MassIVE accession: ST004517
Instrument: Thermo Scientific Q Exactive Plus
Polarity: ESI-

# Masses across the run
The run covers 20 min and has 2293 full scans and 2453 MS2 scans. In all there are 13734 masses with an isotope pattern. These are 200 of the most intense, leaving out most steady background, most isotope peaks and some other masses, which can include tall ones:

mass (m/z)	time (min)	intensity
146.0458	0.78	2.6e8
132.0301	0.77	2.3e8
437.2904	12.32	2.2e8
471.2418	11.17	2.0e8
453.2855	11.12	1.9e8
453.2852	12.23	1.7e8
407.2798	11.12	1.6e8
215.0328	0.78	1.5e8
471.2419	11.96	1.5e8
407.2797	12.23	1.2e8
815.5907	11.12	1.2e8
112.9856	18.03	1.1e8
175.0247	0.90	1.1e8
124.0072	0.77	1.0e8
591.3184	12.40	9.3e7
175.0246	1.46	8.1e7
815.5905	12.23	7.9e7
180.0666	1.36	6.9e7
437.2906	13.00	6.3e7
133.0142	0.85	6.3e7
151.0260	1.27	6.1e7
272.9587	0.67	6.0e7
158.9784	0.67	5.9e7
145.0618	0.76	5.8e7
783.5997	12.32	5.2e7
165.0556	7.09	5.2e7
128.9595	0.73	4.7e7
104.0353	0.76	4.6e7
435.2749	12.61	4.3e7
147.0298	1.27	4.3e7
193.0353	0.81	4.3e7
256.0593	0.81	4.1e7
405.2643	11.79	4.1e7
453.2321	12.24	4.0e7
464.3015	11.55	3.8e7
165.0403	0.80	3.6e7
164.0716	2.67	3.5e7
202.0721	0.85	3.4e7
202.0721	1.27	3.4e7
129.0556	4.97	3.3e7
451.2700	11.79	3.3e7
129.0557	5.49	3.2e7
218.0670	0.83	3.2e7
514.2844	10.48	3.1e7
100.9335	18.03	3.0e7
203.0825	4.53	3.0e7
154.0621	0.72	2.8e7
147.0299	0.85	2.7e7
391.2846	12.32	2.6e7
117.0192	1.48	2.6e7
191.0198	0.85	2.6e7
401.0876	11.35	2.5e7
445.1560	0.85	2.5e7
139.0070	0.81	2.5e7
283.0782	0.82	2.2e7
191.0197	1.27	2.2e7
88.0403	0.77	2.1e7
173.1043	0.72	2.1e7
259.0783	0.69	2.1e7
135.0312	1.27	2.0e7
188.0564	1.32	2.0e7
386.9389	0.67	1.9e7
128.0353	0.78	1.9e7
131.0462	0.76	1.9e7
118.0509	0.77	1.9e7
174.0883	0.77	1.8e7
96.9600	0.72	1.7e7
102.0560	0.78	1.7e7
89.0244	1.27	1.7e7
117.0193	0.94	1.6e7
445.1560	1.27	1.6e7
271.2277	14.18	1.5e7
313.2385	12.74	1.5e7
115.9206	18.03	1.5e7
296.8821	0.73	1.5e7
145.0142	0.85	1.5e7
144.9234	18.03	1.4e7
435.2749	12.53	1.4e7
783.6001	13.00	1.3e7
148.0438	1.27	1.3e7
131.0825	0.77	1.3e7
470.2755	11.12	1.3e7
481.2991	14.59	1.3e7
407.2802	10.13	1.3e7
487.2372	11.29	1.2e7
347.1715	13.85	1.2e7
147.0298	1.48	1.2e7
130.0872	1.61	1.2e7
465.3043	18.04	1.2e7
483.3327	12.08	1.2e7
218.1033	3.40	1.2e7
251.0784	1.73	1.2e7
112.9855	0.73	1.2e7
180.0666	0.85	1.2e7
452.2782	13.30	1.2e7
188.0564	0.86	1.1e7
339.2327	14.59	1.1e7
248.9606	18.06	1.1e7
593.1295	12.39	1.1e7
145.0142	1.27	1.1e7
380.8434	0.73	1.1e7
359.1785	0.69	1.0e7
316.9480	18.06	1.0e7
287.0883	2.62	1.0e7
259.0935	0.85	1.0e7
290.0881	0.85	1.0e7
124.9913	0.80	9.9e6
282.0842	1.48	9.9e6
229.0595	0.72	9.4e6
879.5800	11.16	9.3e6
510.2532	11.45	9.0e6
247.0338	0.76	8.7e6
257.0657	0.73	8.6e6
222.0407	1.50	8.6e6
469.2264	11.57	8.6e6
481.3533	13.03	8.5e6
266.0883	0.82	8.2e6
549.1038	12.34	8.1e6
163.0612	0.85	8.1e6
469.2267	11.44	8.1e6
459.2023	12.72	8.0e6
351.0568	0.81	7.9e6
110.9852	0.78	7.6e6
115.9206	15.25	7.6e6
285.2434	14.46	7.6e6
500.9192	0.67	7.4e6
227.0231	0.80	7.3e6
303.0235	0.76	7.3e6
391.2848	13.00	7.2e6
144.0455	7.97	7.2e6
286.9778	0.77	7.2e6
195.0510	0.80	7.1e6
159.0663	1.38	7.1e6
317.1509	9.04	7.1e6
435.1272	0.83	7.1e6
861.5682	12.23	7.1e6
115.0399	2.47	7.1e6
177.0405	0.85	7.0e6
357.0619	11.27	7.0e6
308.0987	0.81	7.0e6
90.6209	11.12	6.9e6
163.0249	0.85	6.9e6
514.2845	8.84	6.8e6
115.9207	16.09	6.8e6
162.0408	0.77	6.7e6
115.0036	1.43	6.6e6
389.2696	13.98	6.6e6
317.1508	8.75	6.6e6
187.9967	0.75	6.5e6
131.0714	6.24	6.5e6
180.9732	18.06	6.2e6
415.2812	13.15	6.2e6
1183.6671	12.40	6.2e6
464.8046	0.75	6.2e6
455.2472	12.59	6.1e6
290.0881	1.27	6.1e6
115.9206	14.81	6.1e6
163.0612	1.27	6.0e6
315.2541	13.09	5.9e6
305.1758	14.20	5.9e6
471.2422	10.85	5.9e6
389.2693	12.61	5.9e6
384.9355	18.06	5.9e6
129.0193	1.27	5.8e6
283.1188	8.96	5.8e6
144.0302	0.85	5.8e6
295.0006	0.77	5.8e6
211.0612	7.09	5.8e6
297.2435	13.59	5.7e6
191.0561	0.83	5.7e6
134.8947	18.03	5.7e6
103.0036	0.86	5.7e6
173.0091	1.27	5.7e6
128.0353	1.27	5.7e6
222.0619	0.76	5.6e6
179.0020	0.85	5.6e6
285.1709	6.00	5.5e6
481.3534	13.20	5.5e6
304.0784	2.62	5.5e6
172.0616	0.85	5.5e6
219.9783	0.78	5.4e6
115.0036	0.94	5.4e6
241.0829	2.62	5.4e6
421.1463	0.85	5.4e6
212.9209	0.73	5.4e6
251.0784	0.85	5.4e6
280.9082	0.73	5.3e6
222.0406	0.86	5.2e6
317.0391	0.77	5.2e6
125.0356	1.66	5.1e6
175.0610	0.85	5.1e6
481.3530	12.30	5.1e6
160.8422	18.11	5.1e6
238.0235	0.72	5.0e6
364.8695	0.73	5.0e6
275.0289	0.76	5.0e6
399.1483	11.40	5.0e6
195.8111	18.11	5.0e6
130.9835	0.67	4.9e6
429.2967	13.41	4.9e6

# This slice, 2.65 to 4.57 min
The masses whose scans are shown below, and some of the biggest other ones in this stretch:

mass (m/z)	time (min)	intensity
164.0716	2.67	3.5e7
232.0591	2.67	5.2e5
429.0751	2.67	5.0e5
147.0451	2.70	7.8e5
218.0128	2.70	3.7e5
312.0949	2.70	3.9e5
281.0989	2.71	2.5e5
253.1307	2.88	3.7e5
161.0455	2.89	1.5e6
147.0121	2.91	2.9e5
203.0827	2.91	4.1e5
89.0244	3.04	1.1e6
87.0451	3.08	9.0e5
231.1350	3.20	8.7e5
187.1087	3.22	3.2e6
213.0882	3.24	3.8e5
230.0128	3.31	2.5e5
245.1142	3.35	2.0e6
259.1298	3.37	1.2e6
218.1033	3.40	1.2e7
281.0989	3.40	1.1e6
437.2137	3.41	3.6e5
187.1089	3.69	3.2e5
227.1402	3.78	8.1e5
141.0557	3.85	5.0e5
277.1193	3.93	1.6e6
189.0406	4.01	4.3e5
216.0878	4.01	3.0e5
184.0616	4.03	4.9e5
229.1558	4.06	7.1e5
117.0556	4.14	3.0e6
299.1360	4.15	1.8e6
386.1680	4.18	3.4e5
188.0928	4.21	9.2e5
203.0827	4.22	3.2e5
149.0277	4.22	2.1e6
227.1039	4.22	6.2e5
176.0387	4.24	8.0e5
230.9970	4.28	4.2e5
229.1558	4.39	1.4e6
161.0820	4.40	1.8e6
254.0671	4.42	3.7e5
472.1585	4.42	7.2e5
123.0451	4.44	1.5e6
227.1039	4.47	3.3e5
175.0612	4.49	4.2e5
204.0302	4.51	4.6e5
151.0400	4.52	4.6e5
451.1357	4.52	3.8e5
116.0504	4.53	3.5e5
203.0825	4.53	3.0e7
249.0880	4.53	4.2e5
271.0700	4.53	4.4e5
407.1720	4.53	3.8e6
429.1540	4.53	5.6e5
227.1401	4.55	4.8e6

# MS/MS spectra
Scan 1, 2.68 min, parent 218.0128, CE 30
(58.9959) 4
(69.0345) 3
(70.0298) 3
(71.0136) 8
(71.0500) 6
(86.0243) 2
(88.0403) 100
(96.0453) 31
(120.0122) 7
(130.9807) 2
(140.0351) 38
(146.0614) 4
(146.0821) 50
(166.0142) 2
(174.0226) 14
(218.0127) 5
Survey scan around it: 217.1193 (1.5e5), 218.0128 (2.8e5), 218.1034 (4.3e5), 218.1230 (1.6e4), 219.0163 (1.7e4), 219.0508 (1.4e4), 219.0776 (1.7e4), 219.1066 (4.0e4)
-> Ion C7H8NO5S-, likely [M-H]- of C7H9NO5S; structure open. Confidence 0.98. Likely class: Carboxylic acids and derivatives.
Annotated peaks: 218.0127 C7H8NO5S- (precursor); 174.0226 C6H8NO3S- (CO2 lost); 140.0351 C6H6NO3- (CH2O2S lost); 120.0122 C3H6NO2S- (C4H2O3 lost); 96.0453 C5H6NO-; 88.0403 C3H6NO2-; 71.0500 C4H7O-; 71.0136 C3H3O2-; 58.9959 C2H3S-

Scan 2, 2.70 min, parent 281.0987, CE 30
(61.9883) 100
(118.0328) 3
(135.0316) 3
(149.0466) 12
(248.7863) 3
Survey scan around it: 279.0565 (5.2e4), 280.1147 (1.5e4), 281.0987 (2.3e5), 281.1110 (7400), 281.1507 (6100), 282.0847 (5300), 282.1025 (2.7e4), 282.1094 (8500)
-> The ion is C9H17N2O8-. A better scan would help confirm this. Confidence 0.94.

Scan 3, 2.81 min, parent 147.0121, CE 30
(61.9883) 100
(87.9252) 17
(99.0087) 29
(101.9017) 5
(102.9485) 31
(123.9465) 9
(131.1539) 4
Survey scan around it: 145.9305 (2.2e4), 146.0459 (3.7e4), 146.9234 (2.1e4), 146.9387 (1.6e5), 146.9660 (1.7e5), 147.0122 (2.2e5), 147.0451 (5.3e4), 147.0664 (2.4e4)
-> Best ion formula, uncertain: C5H7O3S-. Another ion of the same compound would help confirm this. Much of the strong signal is not assigned to this ion. The spectrum may be mixed.

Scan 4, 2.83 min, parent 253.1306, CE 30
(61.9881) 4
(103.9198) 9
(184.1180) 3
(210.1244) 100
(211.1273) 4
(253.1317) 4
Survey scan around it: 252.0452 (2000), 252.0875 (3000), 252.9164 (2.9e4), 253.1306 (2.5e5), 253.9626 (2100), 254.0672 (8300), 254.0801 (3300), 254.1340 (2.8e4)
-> Ion C11H17N4O3-, likely [M-H]- of C11H18N4O3; structure open. Confidence 0.97.
Ranked candidates for C11H18N4O3 [M-H]-: 0.07 NC(=O)CN1CCC(NC(=O)C2CCCN2)C1=O; 0.03 NC(=O)NCCCC1NC(=O)C2CCCN2C1=O (in silico); 0.90 not listed
Annotated peaks: 253.1317 C11H17N4O3- (precursor); 210.1244 C10H16N3O2- (HNCO lost)

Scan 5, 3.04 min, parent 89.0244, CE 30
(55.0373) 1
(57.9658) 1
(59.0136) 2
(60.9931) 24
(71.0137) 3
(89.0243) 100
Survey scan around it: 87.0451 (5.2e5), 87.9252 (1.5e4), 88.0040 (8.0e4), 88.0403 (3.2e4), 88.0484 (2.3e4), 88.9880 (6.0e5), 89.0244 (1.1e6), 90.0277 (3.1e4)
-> Ion C3H5O3-, likely [M-H]- of C3H6O3; structure open. Confidence 0.97.
Ranked candidates for C3H6O3 [M-H]-: 0.09 Lactic acid, CC(O)C(=O)O; 0.09 Dihydroxyacetone, O=C(CO)CO; 0.09 oxetane-2,2-diol, OC1(O)CCO1; 0.07 3-hydroxypropionic acid, O=C(O)CCO; 0.06 prop-2-ene-1,1,1-triol, C=CC(O)(O)O; 0.60 not listed
Annotated peaks: 89.0243 C3H5O3- (precursor); 71.0137 C3H3O2- (H2O lost); 60.9931 CHO3- (C2H4 lost); 59.0136 C2H3O2- (CH2O lost)

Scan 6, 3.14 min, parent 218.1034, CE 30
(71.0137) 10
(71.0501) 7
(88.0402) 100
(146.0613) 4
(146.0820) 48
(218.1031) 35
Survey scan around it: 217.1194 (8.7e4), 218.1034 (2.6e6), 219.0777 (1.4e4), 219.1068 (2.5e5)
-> Putatively pantothenic acid (C9H17NO5, [M-H]-): CC(C)(CO)C(O)C(=O)NCCC(=O)O.
Annotated peaks: 218.1031 C9H16NO5- (precursor); 146.0820 C6H12NO3- (*NC(=O)C(O)C(C)(C)CO); 88.0402 C3H6NO2-; 71.0501 C4H7O- (*C(C)(C)CO); 71.0137 C3H3O2-

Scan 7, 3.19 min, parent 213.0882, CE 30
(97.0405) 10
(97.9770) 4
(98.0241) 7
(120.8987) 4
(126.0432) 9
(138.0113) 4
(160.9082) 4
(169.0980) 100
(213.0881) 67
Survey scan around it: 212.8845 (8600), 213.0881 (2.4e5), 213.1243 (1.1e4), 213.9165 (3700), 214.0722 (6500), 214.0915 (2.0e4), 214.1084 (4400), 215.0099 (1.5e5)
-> Ion C9H13N2O4-, likely [M-H]- of C9H14N2O4; structure open. Confidence 0.97.
Ranked candidates for C9H14N2O4 [M-H]-: 0.36 Cairomycin A, CC(C)C1NC(=O)C(CC(=O)O)NC1=O; 0.04 3-(5-ethyl-3,6-dioxopiperazin-2-yl)propanoic acid, CCC1NC(=O)C(CCC(=O)O)NC1=O; 0.03 CC1NC(=O)C(CCCC(=O)O)NC1=O (in silico); 0.57 not listed
Annotated peaks: 213.0881 C9H13N2O4- (precursor); 169.0980 C8H13N2O2- (CO2 lost); 98.0241 C4H4NO2-; 97.0405 C4H5N2O-

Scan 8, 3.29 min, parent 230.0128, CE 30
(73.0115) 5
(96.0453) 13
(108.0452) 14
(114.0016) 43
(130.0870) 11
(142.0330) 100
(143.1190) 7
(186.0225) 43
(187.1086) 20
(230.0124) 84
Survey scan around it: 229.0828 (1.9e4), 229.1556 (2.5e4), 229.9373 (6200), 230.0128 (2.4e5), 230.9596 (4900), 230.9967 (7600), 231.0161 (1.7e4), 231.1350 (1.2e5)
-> Tentatively O=C(O)C1CSC2(C(=O)O)CCC(=O)N12 (C8H9NO5S, [M-H]-). Confidence 0.53.
Ranked candidates for C8H9NO5S [M-H]-: 0.53 O=C(O)C1CSC2(C(=O)O)CCC(=O)N12; 0.47 not listed
Annotated peaks: 230.0124 C8H8NO5S- (precursor); 186.0225 C7H8NO3S- (CO2 lost); 142.0330 C6H8NOS- (C2O4 lost); 114.0016 C4H4NOS-; 108.0452 C6H6NO-; 96.0453 C5H6NO-; 73.0115 C3H5S-

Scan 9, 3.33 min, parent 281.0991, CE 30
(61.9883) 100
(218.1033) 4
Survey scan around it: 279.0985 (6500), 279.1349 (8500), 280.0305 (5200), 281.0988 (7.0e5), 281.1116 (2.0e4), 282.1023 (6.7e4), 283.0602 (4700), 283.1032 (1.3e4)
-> Appears at about the same time as scan 6, and together they fit one molecule, C9H17NO5, as [M-H]- there and [M+NO3]- here. So this ion is probably C9H17N2O8-.

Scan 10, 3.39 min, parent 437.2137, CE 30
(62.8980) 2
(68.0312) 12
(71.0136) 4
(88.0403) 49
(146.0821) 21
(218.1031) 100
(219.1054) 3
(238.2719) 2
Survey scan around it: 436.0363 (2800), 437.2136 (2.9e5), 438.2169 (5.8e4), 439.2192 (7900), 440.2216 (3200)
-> This mass peaks at the same time as that of scan 6, and the two masses fit one molecule, C9H17NO5, as [M-H]- there and [2M-H]- here. So this ion is probably C18H33N2O10-.
Annotated peaks: 218.1031 C9H16NO5-; 146.0821 C6H12NO3-; 88.0403 C3H6NO2-; 71.0136 C3H3O2-

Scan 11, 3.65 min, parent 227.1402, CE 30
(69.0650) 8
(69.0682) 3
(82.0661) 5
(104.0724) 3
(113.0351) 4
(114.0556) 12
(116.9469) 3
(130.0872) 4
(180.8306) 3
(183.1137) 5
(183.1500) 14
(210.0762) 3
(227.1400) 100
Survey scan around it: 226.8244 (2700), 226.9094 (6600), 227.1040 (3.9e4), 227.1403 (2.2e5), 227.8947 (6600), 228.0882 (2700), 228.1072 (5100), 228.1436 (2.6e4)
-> Ion C11H19N2O3-, likely [M-H]- of C11H20N2O3; structure open. Confidence 0.80.
Annotated peaks: 227.1400 C11H19N2O3- (precursor); 183.1500 C10H19N2O- (CO2 lost); 183.1137 C9H15N2O2- (C2H4O lost); 130.0872 C6H12NO2- (C5H7NO lost); 114.0556 C5H8NO2-; 113.0351 C4H5N2O2-; 104.0724 C4H10NO2-; 82.0661 C5H8N-

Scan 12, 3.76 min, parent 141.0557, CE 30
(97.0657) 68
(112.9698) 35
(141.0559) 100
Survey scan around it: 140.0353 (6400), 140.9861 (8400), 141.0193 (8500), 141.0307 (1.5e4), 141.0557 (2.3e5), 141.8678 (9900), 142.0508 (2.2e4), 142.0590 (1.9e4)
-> Best ion formula, uncertain: C7H9O3-. Another ion of the same compound would help confirm this. Confidence 0.79.
Annotated peaks: 141.0559 C7H9O3- (precursor); 97.0657 C6H9O- (CO2 lost)

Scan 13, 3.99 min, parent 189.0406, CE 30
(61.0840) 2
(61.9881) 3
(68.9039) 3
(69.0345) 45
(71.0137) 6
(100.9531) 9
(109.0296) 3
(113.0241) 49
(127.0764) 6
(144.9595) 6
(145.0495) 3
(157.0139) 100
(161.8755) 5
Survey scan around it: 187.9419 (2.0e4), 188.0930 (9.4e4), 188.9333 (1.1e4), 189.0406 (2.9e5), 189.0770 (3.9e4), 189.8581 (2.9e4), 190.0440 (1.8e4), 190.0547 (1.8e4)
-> Ion C7H9O6-, likely [M-H]- of C7H10O6; structure open. Confidence 0.98.
Ranked candidates for C7H10O6 [M-H]-: 0.08 3-methoxycarbonylpentanedioic acid, COC(=O)C(CC(=O)O)CC(=O)O; 0.06 2-(2-methoxy-2-oxoethyl)butanedioic acid, COC(=O)CC(CC(=O)O)C(=O)O (in silico); 0.86 not listed
Annotated peaks: 157.0139 C6H5O5- (CH4O lost); 113.0241 C5H5O3- (C2H4O3 lost); 71.0137 C3H3O2-; 69.0345 C4H5O-

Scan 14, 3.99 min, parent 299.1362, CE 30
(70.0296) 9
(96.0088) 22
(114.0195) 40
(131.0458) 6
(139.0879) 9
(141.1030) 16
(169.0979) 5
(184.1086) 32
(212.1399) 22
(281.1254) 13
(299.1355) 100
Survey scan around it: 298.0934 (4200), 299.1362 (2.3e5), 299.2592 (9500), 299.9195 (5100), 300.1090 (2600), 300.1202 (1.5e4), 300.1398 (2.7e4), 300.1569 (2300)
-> Ion C12H19N4O5-, likely [M-H]- of C12H20N4O5; structure open. Confidence 1.00.
Annotated peaks: 299.1355 C12H19N4O5- (precursor); 281.1254 C12H17N4O4- (H2O lost); 212.1399 C10H18N3O2- (C2HNO3 lost); 184.1086 C8H14N3O2-; 169.0979 C8H13N2O2-; 141.1030 C7H13N2O-; 139.0879 C7H11N2O-; 131.0458 C4H7N2O3-; 114.0195 C4H4NO3-; 96.0088 C4H2NO2-; 70.0296 C3H4NO-

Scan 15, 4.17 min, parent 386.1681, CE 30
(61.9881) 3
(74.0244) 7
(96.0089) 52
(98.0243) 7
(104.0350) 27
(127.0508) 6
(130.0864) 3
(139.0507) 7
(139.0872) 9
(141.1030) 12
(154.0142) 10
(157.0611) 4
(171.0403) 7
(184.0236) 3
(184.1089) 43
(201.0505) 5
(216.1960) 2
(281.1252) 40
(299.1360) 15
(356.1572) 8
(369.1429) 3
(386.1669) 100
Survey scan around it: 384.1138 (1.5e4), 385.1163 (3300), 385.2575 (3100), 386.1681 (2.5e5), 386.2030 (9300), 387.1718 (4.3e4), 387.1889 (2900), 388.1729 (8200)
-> Ion C15H24N5O7-, likely [M-H]- of C15H25N5O7; structure open. Confidence 0.99. Likely class: Polypeptides.
Ranked candidates for C15H25N5O7 [M-H]-: 0.09 CC(NC(=O)C1CCCN1)C(=O)NC(CC(N)=O)C(=O)NC(CO)C(=O)O (in silico); 0.06 CC(N)C(=O)N1CCCC1C(=O)NC(CC(N)=O)C(=O)NC(CO)C(=O)O (in silico); 0.85 not listed
Annotated peaks: 386.1669 C15H24N5O7- (precursor); 356.1572 C14H22N5O6- (CH2O lost); 299.1360 C12H19N4O5- (C3H5NO2 lost); 281.1252 C12H17N4O4-; 201.0505 C7H9N2O5-; 184.1089 C8H14N3O2-; 171.0403 C6H7N2O4-; 157.0611 C6H9N2O3-; 154.0142 C6H4NO4-; 141.1030 C7H13N2O-; 139.0872 C7H11N2O-; 139.0507 C6H7N2O2-; 130.0864 C6H12NO2-; 127.0508 C5H7N2O2-; 104.0350 C3H6NO3-; 98.0243 C4H4NO2-; 96.0089 C4H2NO2-; 74.0244 C2H4NO2-

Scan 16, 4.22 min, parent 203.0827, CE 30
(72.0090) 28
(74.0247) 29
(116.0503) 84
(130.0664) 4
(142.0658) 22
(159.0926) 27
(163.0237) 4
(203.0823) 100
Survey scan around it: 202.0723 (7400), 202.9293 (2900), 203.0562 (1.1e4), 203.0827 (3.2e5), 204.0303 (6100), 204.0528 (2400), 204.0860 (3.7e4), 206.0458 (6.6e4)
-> Putatively Tryptophan (C11H12N2O2, [M-H]-): NC(Cc1c[nH]c2ccccc12)C(=O)O.
Annotated peaks: 203.0823 C11H11N2O2- (precursor); 159.0926 C10H11N2- (CO2 lost); 142.0658 C10H8N- (CH3NO2 lost); 130.0664 C9H8N- (*Cc1c[nH]c2ccccc12); 116.0503 C8H6N- (*c1c[nH]c2ccccc12); 74.0247 C2H4NO2- glycinate; 72.0090 C2H2NO2-

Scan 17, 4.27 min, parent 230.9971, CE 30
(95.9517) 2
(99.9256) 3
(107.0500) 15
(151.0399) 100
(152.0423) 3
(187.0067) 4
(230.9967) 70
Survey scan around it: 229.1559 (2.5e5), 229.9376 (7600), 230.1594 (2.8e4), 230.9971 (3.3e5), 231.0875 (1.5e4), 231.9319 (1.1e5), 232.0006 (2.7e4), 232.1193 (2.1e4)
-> Ion C8H7O6S-, likely [M-H]- of C8H8O6S; structure open. Confidence 0.99.
Ranked candidates for C8H8O6S [M-H]-: 0.30 2-[4-(sulfooxy)phenyl]acetic acid, O=C(O)Cc1ccc(OS(=O)(=O)O)cc1; 0.04 3-Hydroxyphenylaceitic acid sulfate, O=C(O)Cc1cccc(OS(=O)(=O)O)c1; 0.66 not listed
Annotated peaks: 230.9967 C8H7O6S- (precursor); 151.0399 C8H7O3- (SO3 lost); 107.0500 C7H7O-

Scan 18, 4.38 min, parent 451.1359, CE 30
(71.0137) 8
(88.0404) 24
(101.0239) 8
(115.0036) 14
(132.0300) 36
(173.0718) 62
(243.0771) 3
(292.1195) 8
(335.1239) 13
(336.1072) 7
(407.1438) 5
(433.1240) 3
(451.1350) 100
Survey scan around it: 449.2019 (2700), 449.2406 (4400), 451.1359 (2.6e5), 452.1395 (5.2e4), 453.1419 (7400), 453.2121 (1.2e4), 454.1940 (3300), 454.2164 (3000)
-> The ion is C20H23N2O10-. Confidence 1.00.
Annotated peaks: 451.1350 C20H23N2O10- (precursor); 433.1240 C20H21N2O9- (H2O lost); 335.1239 C16H19N2O6-; 292.1195 C15H18NO5-; 243.0771 C13H11N2O3-; 173.0718 C10H9N2O-; 132.0300 C4H6NO4-; 115.0036 C4H3O4-; 101.0239 C4H5O3-; 88.0404 C3H6NO2-; 71.0137 C3H3O2-

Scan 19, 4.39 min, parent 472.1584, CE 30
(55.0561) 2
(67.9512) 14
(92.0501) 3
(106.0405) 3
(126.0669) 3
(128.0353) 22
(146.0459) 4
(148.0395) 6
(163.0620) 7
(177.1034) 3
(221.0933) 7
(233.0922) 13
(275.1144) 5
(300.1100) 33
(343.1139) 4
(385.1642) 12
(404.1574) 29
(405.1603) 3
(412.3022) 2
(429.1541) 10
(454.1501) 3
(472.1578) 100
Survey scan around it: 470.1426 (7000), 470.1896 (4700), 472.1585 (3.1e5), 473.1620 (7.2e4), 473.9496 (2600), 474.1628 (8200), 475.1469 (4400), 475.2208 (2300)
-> Ion C20H22N7O7-, likely [M-H]- of C20H23N7O7; structure open. Confidence 0.98.
Ranked candidates for C20H23N7O7 [M-H]-: 0.14 N=c1nc(O)c2c([nH]1)N=CC(CNc1ccc(C(=O)NC(CCC(=O)O)C(=O)O)cc1)N2CO; 0.07 CN1C(=O)c2nc(N)nc(=O)n2CC1CNc1ccc(C(=O)NC(CCC(=O)O)C(=O)O)cc1; 0.04 Nc1nc(O)c2c(n1)NC(CNc1ccc(C(=O)NC(CCC(=O)O)C(=O)O)cc1)CN2C=O; 0.75 not listed
Annotated peaks: 472.1578 C20H22N7O7- (precursor); 404.1574 C18H22N5O6- (C2N2O lost); 343.1139 C12H17N5O7-•; 300.1100 C14H14N5O3-; 275.1144 C13H15N4O3-; 233.0922 C12H13N2O3-; 221.0933 C11H13N2O3-; 177.1034 C10H13N2O-; 163.0620 C7H7N4O-; 148.0395 C8H6NO2-; 146.0459 C5H8NO4-; 128.0353 C5H6NO3-; 126.0669 C5H8N3O-; 106.0405 C5H4N3-; 92.0501 C6H6N-; 55.0561 C4H7-

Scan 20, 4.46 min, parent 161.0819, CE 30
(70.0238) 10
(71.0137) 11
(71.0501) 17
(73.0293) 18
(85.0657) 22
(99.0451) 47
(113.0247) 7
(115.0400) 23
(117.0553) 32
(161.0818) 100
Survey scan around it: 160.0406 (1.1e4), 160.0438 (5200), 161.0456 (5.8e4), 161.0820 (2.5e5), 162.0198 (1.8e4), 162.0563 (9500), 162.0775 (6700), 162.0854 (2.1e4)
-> The ion is C7H13O4-. Confidence 1.00.
Annotated peaks: 161.0818 C7H13O4- (precursor); 117.0553 C5H9O3- (C2H4O lost); 115.0400 C5H7O3- (C2H6O lost); 113.0247 C5H5O3-; 99.0451 C5H7O2- (C2H6O2 lost); 85.0657 C5H9O- (C2H4O3 lost); 73.0293 C3H5O2- (C4H8O2 lost); 71.0501 C4H7O- (C3H6O3 lost); 71.0137 C3H3O2- (C4H10O2 lost)

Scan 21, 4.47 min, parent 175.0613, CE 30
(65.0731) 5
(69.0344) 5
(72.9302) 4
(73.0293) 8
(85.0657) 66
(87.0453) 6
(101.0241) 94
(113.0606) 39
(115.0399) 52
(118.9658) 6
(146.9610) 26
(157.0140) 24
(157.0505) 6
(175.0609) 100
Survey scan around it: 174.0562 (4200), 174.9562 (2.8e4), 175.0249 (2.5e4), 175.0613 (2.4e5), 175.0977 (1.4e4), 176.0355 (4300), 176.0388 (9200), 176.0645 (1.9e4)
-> The ion is C7H11O5-. Confidence 0.99.
Annotated peaks: 175.0609 C7H11O5- (precursor); 157.0505 C7H9O4- (H2O lost); 115.0399 C5H7O3- (C2H4O2 lost); 113.0606 C6H9O2- (CH2O3 lost); 101.0241 C4H5O3- (C3H6O2 lost); 87.0453 C4H7O2- (C3H4O3 lost); 85.0657 C5H9O- (C2H2O4 lost); 73.0293 C3H5O2-; 69.0344 C4H5O-

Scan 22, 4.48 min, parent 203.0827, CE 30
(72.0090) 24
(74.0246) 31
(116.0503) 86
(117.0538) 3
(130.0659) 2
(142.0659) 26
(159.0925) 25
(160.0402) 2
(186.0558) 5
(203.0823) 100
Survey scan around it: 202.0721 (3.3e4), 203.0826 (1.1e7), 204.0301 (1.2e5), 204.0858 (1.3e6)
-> [M-H]- of Tryptophan (C11H12N2O2); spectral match. NC(Cc1c[nH]c2ccccc12)C(=O)O.
Annotated peaks: 203.0823 C11H11N2O2- (precursor); 186.0558 C11H8NO2- (NH3 lost); 159.0925 C10H11N2- (CO2 lost); 142.0659 C10H8N- (CH3NO2 lost); 130.0659 C9H8N- (*Cc1c[nH]c2ccccc12); 116.0503 C8H6N- (*c1c[nH]c2ccccc12); 74.0246 C2H4NO2- glycinate; 72.0090 C2H2NO2-

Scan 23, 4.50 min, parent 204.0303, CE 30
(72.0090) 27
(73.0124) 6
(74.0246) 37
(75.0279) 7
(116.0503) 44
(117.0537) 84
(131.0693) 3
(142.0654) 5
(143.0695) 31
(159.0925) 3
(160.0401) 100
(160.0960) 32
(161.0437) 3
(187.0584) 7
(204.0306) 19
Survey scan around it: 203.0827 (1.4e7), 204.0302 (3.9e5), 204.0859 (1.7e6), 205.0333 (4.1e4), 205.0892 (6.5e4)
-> Ion C10H6NO4-, likely [M-H]- of C10H7NO4; structure open. The spectrum may be mixed.

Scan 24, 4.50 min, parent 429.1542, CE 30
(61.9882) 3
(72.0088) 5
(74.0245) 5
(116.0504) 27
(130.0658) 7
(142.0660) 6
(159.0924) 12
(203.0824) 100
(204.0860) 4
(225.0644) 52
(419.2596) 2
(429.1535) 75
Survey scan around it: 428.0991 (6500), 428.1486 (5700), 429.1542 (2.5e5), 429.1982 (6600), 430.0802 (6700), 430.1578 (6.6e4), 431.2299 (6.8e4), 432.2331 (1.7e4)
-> Elutes with scan 22, and together they fit one molecule, C11H12N2O2, as [M-H]- there and [2M+Na-2H]- here. That would make the ion C22H22N4NaO4-.
Annotated peaks: 429.1535 C22H22N4NaO4- (precursor); 225.0644 C11H10N2NaO2-; 203.0824 C11H11N2O2-; 159.0924 C10H11N2-; 142.0660 C10H8N-; 130.0658 C9H8N-; 116.0504 C8H6N-; 74.0245 C2H4NO2-; 72.0088 C2H2NO2-

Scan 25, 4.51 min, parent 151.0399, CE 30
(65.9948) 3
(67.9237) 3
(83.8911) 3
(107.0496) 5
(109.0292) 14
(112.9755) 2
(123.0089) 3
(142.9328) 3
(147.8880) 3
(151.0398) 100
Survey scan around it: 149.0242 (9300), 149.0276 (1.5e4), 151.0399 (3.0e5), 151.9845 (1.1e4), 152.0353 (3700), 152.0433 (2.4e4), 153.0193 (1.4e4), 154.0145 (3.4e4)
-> Tentatively 2',4'-dihydroxyacetophenone, CC(=O)c1ccc(O)cc1O (C8H8O3, [M-H]-). Confidence 0.52.
Ranked candidates for C8H8O3 [M-H]-: 0.52 2',4'-dihydroxyacetophenone, CC(=O)c1ccc(O)cc1O; 0.12 3',5'-Dihydroxyacetophenone, CC(=O)c1cc(O)cc(O)c1; 0.05 Resorcinol monoacetate, CC(=O)Oc1cccc(O)c1; 0.31 not listed
Annotated peaks: 151.0398 C8H7O3- (precursor); 109.0292 C6H5O2- (C2H2O lost); 107.0496 C7H7O- (CO2 lost)

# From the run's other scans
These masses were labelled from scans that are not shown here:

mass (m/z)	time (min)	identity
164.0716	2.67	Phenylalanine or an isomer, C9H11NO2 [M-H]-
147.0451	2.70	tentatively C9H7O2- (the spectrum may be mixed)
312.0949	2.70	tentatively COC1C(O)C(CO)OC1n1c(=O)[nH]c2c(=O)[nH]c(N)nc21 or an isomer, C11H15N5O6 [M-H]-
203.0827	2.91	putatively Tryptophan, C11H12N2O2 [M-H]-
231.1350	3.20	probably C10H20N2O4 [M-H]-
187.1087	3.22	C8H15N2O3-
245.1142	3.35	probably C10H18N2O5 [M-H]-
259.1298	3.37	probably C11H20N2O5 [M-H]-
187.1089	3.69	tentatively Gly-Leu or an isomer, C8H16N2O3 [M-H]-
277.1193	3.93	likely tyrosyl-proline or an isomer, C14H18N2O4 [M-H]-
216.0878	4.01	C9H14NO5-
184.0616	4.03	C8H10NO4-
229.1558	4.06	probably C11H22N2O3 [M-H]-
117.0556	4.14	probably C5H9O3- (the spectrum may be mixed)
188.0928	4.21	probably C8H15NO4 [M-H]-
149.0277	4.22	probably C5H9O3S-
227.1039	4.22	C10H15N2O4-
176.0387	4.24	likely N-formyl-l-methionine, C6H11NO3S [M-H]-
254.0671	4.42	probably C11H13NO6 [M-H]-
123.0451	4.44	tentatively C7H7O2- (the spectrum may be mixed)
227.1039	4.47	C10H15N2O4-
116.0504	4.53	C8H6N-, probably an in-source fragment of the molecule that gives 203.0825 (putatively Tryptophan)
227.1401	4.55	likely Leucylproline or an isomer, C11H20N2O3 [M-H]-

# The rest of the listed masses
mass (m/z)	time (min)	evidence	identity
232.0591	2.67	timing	probably [M-H+HCOONa]- of the molecule that gives 164.0716 (Phenylalanine or an isomer)
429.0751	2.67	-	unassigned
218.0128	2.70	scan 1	probably C7H9NO5S [M-H]-
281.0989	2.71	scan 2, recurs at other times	probably C9H17N2O8- (perhaps background, or a peak's tail)
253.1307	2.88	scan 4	probably C11H18N4O3 [M-H]-
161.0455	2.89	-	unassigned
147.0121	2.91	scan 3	tentatively C5H7O3S- (the spectrum may be mixed)
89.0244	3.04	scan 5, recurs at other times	probably C3H6O3 [M-H]- (perhaps background, or a peak's tail)
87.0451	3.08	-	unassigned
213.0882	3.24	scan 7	probably C9H14N2O4 [M-H]-
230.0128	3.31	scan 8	tentatively O=C(O)C1CSC2(C(=O)O)CCC(=O)N12, C8H9NO5S [M-H]-
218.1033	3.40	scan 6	putatively pantothenic acid, C9H17NO5 [M-H]-
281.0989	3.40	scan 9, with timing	probably [M+NO3]- of the molecule that gives 218.1033 (putatively pantothenic acid)
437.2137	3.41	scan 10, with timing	probably [2M-H]- of the molecule that gives 218.1033 (putatively pantothenic acid)
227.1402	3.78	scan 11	probably C11H20N2O3 [M-H]-
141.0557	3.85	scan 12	tentatively C7H9O3-
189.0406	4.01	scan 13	probably C7H10O6 [M-H]-
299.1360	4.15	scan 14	probably C12H20N4O5 [M-H]-
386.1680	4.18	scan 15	probably C15H25N5O7 [M-H]-
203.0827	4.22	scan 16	putatively Tryptophan, C11H12N2O2 [M-H]-
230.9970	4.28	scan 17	probably C8H8O6S [M-H]-
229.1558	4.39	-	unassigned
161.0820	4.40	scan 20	C7H13O4-
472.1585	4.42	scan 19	probably C20H23N7O7 [M-H]-
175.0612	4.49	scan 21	C7H11O5-
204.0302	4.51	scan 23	probably C10H7NO4 [M-H]- (the spectrum may be mixed)
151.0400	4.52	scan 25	tentatively 2',4'-dihydroxyacetophenone, C8H8O3 [M-H]-
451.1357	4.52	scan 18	C20H23N2O10-
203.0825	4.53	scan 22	putatively Tryptophan, C11H12N2O2 [M-H]-
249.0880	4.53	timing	probably [M+HCOO]- of the molecule that gives 203.0825 (putatively Tryptophan)
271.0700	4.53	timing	probably [M-H+HCOONa]- of the molecule that gives 203.0825 (putatively Tryptophan)
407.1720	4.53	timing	probably [2M-H]- of the molecule that gives 203.0825 (putatively Tryptophan)
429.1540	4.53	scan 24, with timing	probably [2M+Na-2H]- of the molecule that gives 203.0825 (putatively Tryptophan)

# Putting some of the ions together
- At 2.67 min, 2 masses probably come from one molecule, Phenylalanine or an isomer (C9H11NO2): 164.0716 [M-H]- and 232.0591 [M-H+HCOONa]-.
- At 3.40 min, 3 masses probably come from one molecule, putatively pantothenic acid (C9H17NO5): 218.1033 [M-H]-, 281.0989 [M+NO3]- and 437.2137 [2M-H]-.
- At 4.53 min, 6 masses probably come from one molecule, putatively Tryptophan (C11H12N2O2): 203.0825 [M-H]-, 249.0880 [M+HCOO]-, 271.0700 [M-H+HCOONa]-, 407.1720 [2M-H]-, 429.1540 [2M+Na-2H]- and 116.0504 fragment.